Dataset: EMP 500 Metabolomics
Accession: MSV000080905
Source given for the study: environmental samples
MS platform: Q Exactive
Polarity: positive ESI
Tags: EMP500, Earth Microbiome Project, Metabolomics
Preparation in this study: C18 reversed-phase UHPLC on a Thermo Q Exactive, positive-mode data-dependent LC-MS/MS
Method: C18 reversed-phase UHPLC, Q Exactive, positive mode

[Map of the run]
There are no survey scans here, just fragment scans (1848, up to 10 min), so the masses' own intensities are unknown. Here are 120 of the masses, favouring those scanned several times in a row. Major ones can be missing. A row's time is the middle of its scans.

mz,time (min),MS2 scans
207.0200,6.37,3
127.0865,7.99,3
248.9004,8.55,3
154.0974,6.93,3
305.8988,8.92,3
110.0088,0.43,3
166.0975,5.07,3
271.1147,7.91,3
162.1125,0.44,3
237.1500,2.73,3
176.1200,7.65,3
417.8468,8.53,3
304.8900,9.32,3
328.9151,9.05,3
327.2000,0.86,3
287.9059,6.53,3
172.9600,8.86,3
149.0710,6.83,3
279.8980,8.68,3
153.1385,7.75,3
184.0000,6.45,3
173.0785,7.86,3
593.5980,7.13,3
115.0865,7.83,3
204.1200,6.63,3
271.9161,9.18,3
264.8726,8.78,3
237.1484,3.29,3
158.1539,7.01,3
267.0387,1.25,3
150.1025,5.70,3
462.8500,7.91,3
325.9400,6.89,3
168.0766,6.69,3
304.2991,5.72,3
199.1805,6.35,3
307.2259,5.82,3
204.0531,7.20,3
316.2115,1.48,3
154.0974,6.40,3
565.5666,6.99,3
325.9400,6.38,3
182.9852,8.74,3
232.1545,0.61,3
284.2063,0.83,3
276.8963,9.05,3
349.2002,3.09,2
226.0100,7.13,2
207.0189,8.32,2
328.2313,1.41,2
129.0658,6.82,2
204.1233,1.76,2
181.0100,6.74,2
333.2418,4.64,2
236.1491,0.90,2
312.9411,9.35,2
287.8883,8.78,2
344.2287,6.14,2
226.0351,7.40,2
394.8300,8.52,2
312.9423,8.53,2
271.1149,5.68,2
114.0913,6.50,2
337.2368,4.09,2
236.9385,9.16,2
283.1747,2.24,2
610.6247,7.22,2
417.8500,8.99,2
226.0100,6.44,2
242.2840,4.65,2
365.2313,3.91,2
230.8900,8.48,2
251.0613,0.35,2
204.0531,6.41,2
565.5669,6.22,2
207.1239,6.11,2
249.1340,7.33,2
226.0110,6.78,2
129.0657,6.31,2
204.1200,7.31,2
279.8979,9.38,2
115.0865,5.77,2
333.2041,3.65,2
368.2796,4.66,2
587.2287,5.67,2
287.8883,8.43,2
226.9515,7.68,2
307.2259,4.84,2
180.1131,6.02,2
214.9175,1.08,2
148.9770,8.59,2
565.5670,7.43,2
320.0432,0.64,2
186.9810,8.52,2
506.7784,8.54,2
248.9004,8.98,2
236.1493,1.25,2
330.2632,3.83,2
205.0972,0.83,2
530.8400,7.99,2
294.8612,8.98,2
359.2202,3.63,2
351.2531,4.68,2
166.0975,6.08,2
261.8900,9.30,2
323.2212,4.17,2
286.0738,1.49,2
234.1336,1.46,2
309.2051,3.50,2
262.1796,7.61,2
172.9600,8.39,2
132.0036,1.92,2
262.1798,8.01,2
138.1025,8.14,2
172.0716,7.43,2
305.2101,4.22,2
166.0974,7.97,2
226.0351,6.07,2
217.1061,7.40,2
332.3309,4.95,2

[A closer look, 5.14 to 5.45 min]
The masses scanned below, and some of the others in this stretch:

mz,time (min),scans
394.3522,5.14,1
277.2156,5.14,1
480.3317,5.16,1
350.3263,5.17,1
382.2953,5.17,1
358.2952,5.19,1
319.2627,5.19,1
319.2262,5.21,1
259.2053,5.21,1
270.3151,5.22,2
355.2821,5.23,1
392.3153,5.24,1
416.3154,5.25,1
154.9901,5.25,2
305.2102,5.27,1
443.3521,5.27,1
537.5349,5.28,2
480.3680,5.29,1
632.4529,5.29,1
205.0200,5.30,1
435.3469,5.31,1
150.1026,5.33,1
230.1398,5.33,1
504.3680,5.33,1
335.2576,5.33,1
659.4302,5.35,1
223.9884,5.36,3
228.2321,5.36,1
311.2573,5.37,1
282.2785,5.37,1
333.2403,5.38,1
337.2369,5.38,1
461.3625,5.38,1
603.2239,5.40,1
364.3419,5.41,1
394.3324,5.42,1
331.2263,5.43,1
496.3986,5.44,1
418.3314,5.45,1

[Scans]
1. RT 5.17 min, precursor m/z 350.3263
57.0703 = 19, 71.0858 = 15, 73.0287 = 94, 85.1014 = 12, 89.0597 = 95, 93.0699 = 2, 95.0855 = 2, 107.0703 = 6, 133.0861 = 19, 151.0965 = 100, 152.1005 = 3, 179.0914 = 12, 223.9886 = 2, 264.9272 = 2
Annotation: Tentatively 2-[2-(2-tridecoxyethoxy)ethoxy]ethanol, CCCCCCCCCCCCCOCCOCCOCCO or a related isomer (C19H40O4, [M+NH4]+). Likely class: Organooxygen compounds.
Peaks:
57.0703 = C4H9+
71.0858 = C5H11+
73.0287 = C3H5O2+
85.1014 = C6H13+
107.0703 = C4H11O3+
151.0965 = C6H15O4+

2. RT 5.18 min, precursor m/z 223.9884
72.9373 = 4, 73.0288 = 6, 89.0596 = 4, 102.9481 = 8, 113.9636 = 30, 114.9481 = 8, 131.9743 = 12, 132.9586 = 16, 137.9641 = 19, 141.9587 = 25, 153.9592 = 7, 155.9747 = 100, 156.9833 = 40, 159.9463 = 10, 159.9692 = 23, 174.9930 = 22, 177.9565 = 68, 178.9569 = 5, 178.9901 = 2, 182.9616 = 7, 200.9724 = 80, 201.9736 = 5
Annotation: Reads as inorganic or metal-containing ion.

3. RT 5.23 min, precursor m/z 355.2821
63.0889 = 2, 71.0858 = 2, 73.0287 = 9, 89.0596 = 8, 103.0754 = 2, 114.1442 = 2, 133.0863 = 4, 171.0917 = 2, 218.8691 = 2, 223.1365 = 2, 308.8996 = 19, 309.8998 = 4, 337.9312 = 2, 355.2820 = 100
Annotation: Elutes with scan 1, and the two masses fit one molecule, C19H40O4, as [M+NH4]+ there and [M+Na]+ here. Going by this scan only: Best ion formula, uncertain: C21H39O4+. A better scan would help confirm this.

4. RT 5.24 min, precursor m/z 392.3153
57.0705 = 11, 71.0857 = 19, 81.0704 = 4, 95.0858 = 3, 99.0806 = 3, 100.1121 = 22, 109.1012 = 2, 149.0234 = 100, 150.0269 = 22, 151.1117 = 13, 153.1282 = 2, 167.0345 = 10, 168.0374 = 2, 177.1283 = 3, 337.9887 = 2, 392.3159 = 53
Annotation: Best ion formula, uncertain: C24H42NO3+. A better scan would help confirm this.
Peaks:
57.0705 = C4H9+
71.0857 = C5H11+
100.1121 = C6H14N+
149.0234 = C8H5O3+
151.1117 = C10H15O+
392.3159 = C24H42NO3+ (precursor)

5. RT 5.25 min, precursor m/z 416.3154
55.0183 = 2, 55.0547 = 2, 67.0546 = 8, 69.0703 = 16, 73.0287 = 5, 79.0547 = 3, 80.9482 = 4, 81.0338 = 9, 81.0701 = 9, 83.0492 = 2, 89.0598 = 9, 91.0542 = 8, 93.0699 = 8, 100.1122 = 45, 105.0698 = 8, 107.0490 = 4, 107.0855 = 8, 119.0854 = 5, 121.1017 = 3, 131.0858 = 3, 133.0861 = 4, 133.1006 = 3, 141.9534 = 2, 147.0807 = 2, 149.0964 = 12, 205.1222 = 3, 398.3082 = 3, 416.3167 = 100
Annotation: Composition C26H42NO3+; not identified further.
Peaks:
55.0547 = C4H7+
67.0546 = C5H7+
69.0703 = C5H9+
73.0287 = C3H5O2+
79.0547 = C6H7+
81.0338 = C5H5O+
81.0701 = C6H9+
83.0492 = C5H7O+
91.0542 = C7H7+
93.0699 = C7H9+
100.1122 = C6H14N+
105.0698 = C8H9+
107.0490 = C7H7O+
107.0855 = C8H11+
119.0854 = C9H11+
121.1017 = C9H13+
131.0858 = C10H11+
133.1006 = C10H13+
147.0807 = C10H11O+
149.0964 = C10H13O+
205.1222 = C13H17O2+
398.3082 = C26H40NO2+
416.3167 = C26H42NO3+ (precursor)

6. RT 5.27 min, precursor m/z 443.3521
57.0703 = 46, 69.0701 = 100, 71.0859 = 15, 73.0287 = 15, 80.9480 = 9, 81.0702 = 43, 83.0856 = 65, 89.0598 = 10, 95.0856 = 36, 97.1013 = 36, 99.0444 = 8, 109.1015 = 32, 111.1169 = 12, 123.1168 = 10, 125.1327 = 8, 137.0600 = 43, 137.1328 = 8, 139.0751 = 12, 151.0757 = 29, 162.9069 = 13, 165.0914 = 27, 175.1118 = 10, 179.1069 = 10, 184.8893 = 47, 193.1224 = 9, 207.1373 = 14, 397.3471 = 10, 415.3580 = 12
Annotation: Composition C29H47O3+; not identified further.
Peaks:
57.0703 = C4H9+
69.0701 = C5H9+
71.0859 = C5H11+
73.0287 = C3H5O2+
81.0702 = C6H9+
83.0856 = C6H11+
95.0856 = C7H11+
97.1013 = C7H13+
99.0444 = C5H7O2+
109.1015 = C8H13+
111.1169 = C8H15+
123.1168 = C9H15+
125.1327 = C9H17+
137.0600 = C8H9O2+
137.1328 = C10H17+
139.0751 = C8H11O2+
151.0757 = C9H11O2+
165.0914 = C10H13O2+
175.1118 = C12H15O+
179.1069 = C11H15O2+
193.1224 = C12H17O2+
207.1373 = C13H19O2+
397.3471 = C28H45O+
415.3580 = C28H47O2+

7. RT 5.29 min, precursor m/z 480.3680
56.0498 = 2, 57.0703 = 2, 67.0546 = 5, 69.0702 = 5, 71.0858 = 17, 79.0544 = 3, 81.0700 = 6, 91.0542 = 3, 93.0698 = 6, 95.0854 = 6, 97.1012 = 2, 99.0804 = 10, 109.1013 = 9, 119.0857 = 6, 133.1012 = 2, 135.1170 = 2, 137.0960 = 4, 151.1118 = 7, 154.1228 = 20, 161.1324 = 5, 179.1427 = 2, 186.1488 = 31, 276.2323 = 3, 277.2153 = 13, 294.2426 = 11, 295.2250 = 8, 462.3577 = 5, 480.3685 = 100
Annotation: Best ion formula, uncertain: C28H50NO5+. A better scan would help confirm this.
Peaks:
56.0498 = C3H6N+
57.0703 = C4H9+
67.0546 = C5H7+
69.0702 = C5H9+
71.0858 = C5H11+
79.0544 = C6H7+
81.0700 = C6H9+
91.0542 = C7H7+
93.0698 = C7H9+
95.0854 = C7H11+
97.1012 = C7H13+
99.0804 = C6H11O+
109.1013 = C8H13+
119.0857 = C9H11+
133.1012 = C10H13+
135.1170 = C10H15+
137.0960 = C9H13O+
151.1118 = C10H15O+
154.1228 = C9H16NO+
161.1324 = C12H17+
179.1427 = C12H19O+
186.1488 = C10H20NO2+
276.2323 = C18H30NO+
277.2153 = C18H29O2+
294.2426 = C18H32NO2+
295.2250 = C18H31O3+
462.3577 = C28H48NO4+
480.3685 = C28H50NO5+ (precursor)

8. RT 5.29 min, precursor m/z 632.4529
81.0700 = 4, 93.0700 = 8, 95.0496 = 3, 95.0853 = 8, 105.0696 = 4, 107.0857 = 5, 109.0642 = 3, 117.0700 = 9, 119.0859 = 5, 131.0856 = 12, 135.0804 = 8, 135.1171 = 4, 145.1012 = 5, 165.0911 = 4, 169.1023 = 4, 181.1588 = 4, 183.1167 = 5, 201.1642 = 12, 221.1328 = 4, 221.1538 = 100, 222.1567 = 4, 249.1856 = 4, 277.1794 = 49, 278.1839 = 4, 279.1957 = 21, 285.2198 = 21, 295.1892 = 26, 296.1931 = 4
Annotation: Formula candidates: C37H62NO7+ 0.51. If C37H62NO7+: assigned ions: 295.1892 C17H27O4+, 285.2198 C20H29O+, 279.1957 C17H27O3+, 277.1794 C17H25O3+, 221.1538 C14H21O2+, 221.1328 C17H17+, 201.1642 C15H21+, 183.1167 C14H15+, 169.1023 C13H13+, 165.0911 C10H13O2+, 145.1012 C11H13+, 135.0804 C9H11O+, 131.0856 C10H11+, 119.0859 C9H11+, 117.0700 C9H9+, 107.0857 C8H11+, 105.0696 C8H9+, 95.0853 C7H11+, 93.0700 C7H9+, 81.0700 C6H9+.

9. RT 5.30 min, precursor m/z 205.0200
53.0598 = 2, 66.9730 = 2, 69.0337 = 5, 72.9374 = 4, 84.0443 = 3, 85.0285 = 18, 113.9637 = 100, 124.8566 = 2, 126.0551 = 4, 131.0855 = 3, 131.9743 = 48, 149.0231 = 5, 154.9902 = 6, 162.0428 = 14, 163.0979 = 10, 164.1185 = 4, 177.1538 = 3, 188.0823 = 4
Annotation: Reads as inorganic or metal-containing ion.

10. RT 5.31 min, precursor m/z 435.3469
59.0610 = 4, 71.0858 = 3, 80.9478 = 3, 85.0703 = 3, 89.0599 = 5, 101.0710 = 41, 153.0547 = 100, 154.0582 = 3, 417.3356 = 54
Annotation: Composition C27H47O4+; not identified further.
Peaks:
153.0547 = C8H9O3+
417.3356 = C27H45O3+

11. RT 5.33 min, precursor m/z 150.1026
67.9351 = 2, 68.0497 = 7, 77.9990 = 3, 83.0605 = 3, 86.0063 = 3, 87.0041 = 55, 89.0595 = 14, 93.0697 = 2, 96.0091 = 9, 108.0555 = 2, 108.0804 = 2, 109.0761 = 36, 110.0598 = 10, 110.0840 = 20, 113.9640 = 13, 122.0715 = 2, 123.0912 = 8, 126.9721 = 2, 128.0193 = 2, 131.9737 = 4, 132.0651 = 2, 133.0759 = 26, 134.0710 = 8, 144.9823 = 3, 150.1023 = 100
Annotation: Composition C8H12N3+; not identified further. A better scan would help confirm this.
Peaks:
68.0497 = C4H6N+
83.0605 = C4H7N2+
108.0555 = C5H6N3+
109.0761 = C6H9N2+
123.0912 = C7H11N2+
133.0759 = C8H9N2+
134.0710 = C7H8N3+
150.1023 = C8H12N3+ (precursor)

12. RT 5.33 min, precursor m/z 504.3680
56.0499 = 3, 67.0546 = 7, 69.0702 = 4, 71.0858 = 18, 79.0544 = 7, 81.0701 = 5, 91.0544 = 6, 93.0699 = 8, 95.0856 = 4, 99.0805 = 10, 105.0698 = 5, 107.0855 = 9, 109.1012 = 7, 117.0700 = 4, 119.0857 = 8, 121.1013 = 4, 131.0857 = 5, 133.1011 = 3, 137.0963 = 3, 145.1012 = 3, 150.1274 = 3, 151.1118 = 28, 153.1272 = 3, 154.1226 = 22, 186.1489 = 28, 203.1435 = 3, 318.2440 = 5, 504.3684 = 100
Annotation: Best ion formula, uncertain: C30H50NO5+.
Peaks:
56.0499 = C3H6N+
67.0546 = C5H7+
69.0702 = C5H9+
71.0858 = C5H11+
79.0544 = C6H7+
81.0701 = C6H9+
91.0544 = C7H7+
93.0699 = C7H9+
95.0856 = C7H11+
99.0805 = C6H11O+
105.0698 = C8H9+
107.0855 = C8H11+
109.1012 = C8H13+
117.0700 = C9H9+
119.0857 = C9H11+
121.1013 = C9H13+
131.0857 = C10H11+
133.1011 = C10H13+
137.0963 = C9H13O+
145.1012 = C11H13+
150.1274 = C10H16N+
151.1118 = C10H15O+
153.1272 = C10H17O+
154.1226 = C9H16NO+
186.1489 = C10H20NO2+
203.1435 = C14H19O+
318.2440 = C20H32NO2+
504.3684 = C30H50NO5+ (precursor)

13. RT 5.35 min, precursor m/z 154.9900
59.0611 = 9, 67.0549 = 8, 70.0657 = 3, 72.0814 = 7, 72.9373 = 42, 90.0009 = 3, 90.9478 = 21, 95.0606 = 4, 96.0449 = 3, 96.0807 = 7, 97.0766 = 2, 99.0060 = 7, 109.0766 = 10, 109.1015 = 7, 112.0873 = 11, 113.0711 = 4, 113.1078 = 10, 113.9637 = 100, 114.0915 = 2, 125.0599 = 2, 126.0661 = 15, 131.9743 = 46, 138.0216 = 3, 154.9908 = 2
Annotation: Reads as inorganic or metal-containing ion.

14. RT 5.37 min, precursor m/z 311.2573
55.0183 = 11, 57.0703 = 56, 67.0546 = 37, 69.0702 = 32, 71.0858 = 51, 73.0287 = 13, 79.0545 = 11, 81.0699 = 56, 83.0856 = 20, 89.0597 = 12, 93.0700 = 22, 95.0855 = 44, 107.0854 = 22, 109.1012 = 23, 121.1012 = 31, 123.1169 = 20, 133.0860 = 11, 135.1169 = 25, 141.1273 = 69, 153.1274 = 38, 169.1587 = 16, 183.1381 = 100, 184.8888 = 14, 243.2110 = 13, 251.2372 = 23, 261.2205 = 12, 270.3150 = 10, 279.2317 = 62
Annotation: Ion C19H35O3+, likely [M+H]+ of C19H34O3; structure open.
Peaks:
55.0183 = C3H3O+
57.0703 = C4H9+
67.0546 = C5H7+
69.0702 = C5H9+
71.0858 = C5H11+
73.0287 = C3H5O2+
79.0545 = C6H7+
81.0699 = C6H9+
83.0856 = C6H11+
93.0700 = C7H9+
95.0855 = C7H11+
107.0854 = C8H11+
109.1012 = C8H13+
121.1012 = C9H13+
123.1169 = C9H15+
135.1169 = C10H15+
141.1273 = C9H17O+
153.1274 = C10H17O+
169.1587 = C11H21O+
183.1381 = C11H19O2+
243.2110 = C18H27+
251.2372 = C17H31O+
261.2205 = C18H29O+
279.2317 = C18H31O2+

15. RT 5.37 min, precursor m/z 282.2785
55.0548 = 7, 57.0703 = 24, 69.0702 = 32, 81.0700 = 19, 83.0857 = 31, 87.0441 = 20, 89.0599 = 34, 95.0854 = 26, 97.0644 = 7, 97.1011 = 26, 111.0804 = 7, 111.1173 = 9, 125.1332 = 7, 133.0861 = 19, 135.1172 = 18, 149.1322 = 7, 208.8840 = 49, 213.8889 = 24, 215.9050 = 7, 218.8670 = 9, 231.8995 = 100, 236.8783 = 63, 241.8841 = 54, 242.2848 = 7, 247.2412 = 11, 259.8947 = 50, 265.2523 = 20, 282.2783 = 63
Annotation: Composition C18H36NO+; not identified further. Some main peaks are unassigned, so the spectrum may be mixed.

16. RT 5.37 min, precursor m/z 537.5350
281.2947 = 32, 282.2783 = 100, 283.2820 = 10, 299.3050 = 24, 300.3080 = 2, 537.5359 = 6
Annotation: Tentatively N-[2-(hexadecanoylamino)ethyl]hexadecanamide, CCCCCCCCCCCCCCCC(=O)NCCNC(=O)CCCCCCCCCCCCCCC or a related isomer (C34H68N2O2, [M+H]+). Likely class: Fatty Acyls.
Peaks:
281.2947 = C18H37N2+
282.2783 = C18H36NO+
299.3050 = C18H39N2O+
537.5359 = C34H69N2O2+ (precursor)

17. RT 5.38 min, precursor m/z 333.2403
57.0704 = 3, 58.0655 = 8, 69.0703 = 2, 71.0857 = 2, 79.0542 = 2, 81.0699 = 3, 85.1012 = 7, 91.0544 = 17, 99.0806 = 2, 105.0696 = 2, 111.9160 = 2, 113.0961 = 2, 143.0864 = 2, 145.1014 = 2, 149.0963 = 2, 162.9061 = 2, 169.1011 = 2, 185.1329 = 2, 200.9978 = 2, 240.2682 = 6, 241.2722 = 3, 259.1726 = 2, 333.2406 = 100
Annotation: Elutes with scan 14, and together they fit one molecule, C19H34O3, as [M+H]+ there and [M+Na]+ here. Going by this scan only: Best ion formula, uncertain: C21H33O3+. A better scan would help confirm this.
Peaks:
57.0704 = C4H9+
69.0703 = C5H9+
71.0857 = C5H11+
79.0542 = C6H7+
81.0699 = C6H9+
85.1012 = C6H13+
91.0544 = C7H7+
99.0806 = C6H11O+
105.0696 = C8H9+
113.0961 = C7H13O+
143.0864 = C11H11+
145.1014 = C11H13+
149.0963 = C10H13O+
169.1011 = C13H13+
185.1329 = C14H17+
333.2406 = C21H33O3+ (precursor)

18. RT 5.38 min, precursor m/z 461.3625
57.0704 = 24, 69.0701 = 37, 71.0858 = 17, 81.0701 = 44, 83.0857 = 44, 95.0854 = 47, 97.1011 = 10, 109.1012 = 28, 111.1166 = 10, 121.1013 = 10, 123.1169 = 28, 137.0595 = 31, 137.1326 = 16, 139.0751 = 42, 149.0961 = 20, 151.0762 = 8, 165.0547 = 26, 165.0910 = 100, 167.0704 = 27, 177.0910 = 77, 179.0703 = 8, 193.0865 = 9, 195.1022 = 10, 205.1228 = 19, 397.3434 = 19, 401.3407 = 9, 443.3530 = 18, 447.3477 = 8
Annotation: Composition C29H49O4+; not identified further.
Peaks:
57.0704 = C4H9+
69.0701 = C5H9+
71.0858 = C5H11+
81.0701 = C6H9+
83.0857 = C6H11+
95.0854 = C7H11+
97.1011 = C7H13+
109.1012 = C8H13+
111.1166 = C8H15+
121.1013 = C9H13+
123.1169 = C9H15+
137.0595 = C8H9O2+
137.1326 = C10H17+
139.0751 = C8H11O2+
149.0961 = C10H13O+
151.0762 = C9H11O2+
165.0547 = C9H9O3+
165.0910 = C10H13O2+
167.0704 = C9H11O3+
177.0910 = C11H13O2+
179.0703 = C10H11O3+
193.0865 = C11H13O3+
195.1022 = C11H15O3+
205.1228 = C13H17O2+
401.3407 = C27H45O2+
443.3530 = C29H47O3+
447.3477 = C28H47O4+

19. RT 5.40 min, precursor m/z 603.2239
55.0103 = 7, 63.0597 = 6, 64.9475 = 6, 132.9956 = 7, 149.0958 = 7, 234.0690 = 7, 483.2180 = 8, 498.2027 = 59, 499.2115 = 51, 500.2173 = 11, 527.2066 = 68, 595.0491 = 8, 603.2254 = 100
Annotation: Best ion formula, uncertain: C35H31N4O6+.
Peaks:
149.0958 = C10H13O+
234.0690 = C16H10O2+•
498.2027 = C29H28N3O5+
527.2066 = C33H27N4O3+
603.2254 = C35H31N4O6+ (precursor)
Candidates for C35H30N4O6 [M+H]+, with the chance of each:
C=CC1=C(C)C2=NC1=CC1=C(C)C3=C(O)C(O)(C(=O)OC)C(=C4N=C(C=c5[nH]c(c(C=C)c5C)=C2)C(C)=C4C=CC(=O)O)C3=N1, p=46%
something else, p=54%

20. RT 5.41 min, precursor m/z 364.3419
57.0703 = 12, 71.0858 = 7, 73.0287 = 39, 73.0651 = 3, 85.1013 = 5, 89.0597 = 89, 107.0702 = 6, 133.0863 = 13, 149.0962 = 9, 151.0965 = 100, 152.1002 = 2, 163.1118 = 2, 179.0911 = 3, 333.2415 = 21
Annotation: Likely 2-[2-(2-tetradecoxyethoxy)ethoxy]ethanol, CCCCCCCCCCCCCCOCCOCCOCCO or a close isomer (C20H42O4, [M+NH4]+).
Peaks:
57.0703 = C4H9+
71.0858 = C5H11+
73.0287 = C3H5O2+
85.1013 = C6H13+
107.0702 = C4H11O3+
151.0965 = C6H15O4+

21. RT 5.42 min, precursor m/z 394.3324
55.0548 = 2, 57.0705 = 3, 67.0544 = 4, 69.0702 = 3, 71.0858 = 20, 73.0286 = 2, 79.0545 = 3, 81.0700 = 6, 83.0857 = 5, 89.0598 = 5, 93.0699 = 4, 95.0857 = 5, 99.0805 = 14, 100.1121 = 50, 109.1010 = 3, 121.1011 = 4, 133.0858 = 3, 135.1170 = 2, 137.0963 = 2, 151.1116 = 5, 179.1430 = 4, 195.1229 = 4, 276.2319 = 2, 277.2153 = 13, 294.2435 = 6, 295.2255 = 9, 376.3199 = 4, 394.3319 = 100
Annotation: Best ion formula, uncertain: C24H44NO3+.
Peaks:
57.0705 = C4H9+
67.0544 = C5H7+
69.0702 = C5H9+
71.0858 = C5H11+
79.0545 = C6H7+
81.0700 = C6H9+
83.0857 = C6H11+
93.0699 = C7H9+
95.0857 = C7H11+
99.0805 = C6H11O+
100.1121 = C6H14N+
109.1010 = C8H13+
121.1011 = C9H13+
151.1116 = C10H15O+
179.1430 = C12H19O+
277.2153 = C18H29O2+
294.2435 = C18H32NO2+
295.2255 = C18H31O3+
376.3199 = C24H42NO2+
394.3319 = C24H44NO3+ (precursor)

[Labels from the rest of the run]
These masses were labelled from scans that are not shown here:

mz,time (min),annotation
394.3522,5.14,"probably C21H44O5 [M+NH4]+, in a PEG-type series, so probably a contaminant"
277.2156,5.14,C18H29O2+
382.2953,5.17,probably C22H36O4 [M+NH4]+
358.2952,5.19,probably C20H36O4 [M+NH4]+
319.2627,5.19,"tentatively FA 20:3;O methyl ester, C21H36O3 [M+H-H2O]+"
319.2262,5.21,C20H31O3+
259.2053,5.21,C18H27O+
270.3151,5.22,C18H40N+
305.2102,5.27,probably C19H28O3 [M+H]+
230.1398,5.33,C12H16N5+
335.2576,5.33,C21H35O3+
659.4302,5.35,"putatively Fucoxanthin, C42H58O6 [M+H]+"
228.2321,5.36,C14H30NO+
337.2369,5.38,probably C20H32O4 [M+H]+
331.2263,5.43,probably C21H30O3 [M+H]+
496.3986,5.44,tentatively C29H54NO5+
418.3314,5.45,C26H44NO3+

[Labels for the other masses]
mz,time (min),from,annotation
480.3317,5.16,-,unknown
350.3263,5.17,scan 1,"tentatively 2-[2-(2-tridecoxyethoxy)ethoxy]ethanol or an isomer, C19H40O4 [M+NH4]+, usually a lab contaminant"
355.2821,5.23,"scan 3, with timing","tentatively C21H39O4+, though it may just be [M+Na]+ of the molecule that gives 350.3263 (tentatively 2-[2-(2-tridecoxyethoxy)ethoxy]ethanol or an isomer), usually a lab contaminant"
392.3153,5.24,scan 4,tentatively C24H42NO3+
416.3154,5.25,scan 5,C26H42NO3+
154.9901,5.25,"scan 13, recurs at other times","probably an inorganic or metal-containing ion (perhaps background, or a peak's tail)"
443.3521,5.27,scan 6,C29H47O3+
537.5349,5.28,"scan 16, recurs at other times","tentatively N-[2-(hexadecanoylamino)ethyl]hexadecanamide or an isomer, C34H68N2O2 [M+H]+, usually a lab contaminant (perhaps background, or a peak's tail)"
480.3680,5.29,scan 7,tentatively C28H50NO5+
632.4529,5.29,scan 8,unknown
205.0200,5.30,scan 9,probably an inorganic or metal-containing ion
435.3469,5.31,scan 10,C27H47O4+
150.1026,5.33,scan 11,probably C8H12N3+
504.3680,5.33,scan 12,tentatively C30H50NO5+
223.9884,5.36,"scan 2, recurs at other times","probably an inorganic or metal-containing ion (perhaps background, or a peak's tail)"
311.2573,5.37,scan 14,probably C19H34O3 [M+H]+
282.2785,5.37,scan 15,probably C18H36NO+ (the spectrum may be mixed)
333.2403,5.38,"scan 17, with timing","tentatively C21H33O3+, though it may just be [M+Na]+ of the molecule that gives 311.2573 (C19H34O3)"
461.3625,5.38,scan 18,C29H49O4+
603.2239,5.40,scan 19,tentatively C35H31N4O6+
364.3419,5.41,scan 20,"likely 2-[2-(2-tetradecoxyethoxy)ethoxy]ethanol or an isomer, C20H42O4 [M+NH4]+, usually a lab contaminant"
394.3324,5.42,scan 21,tentatively C24H44NO3+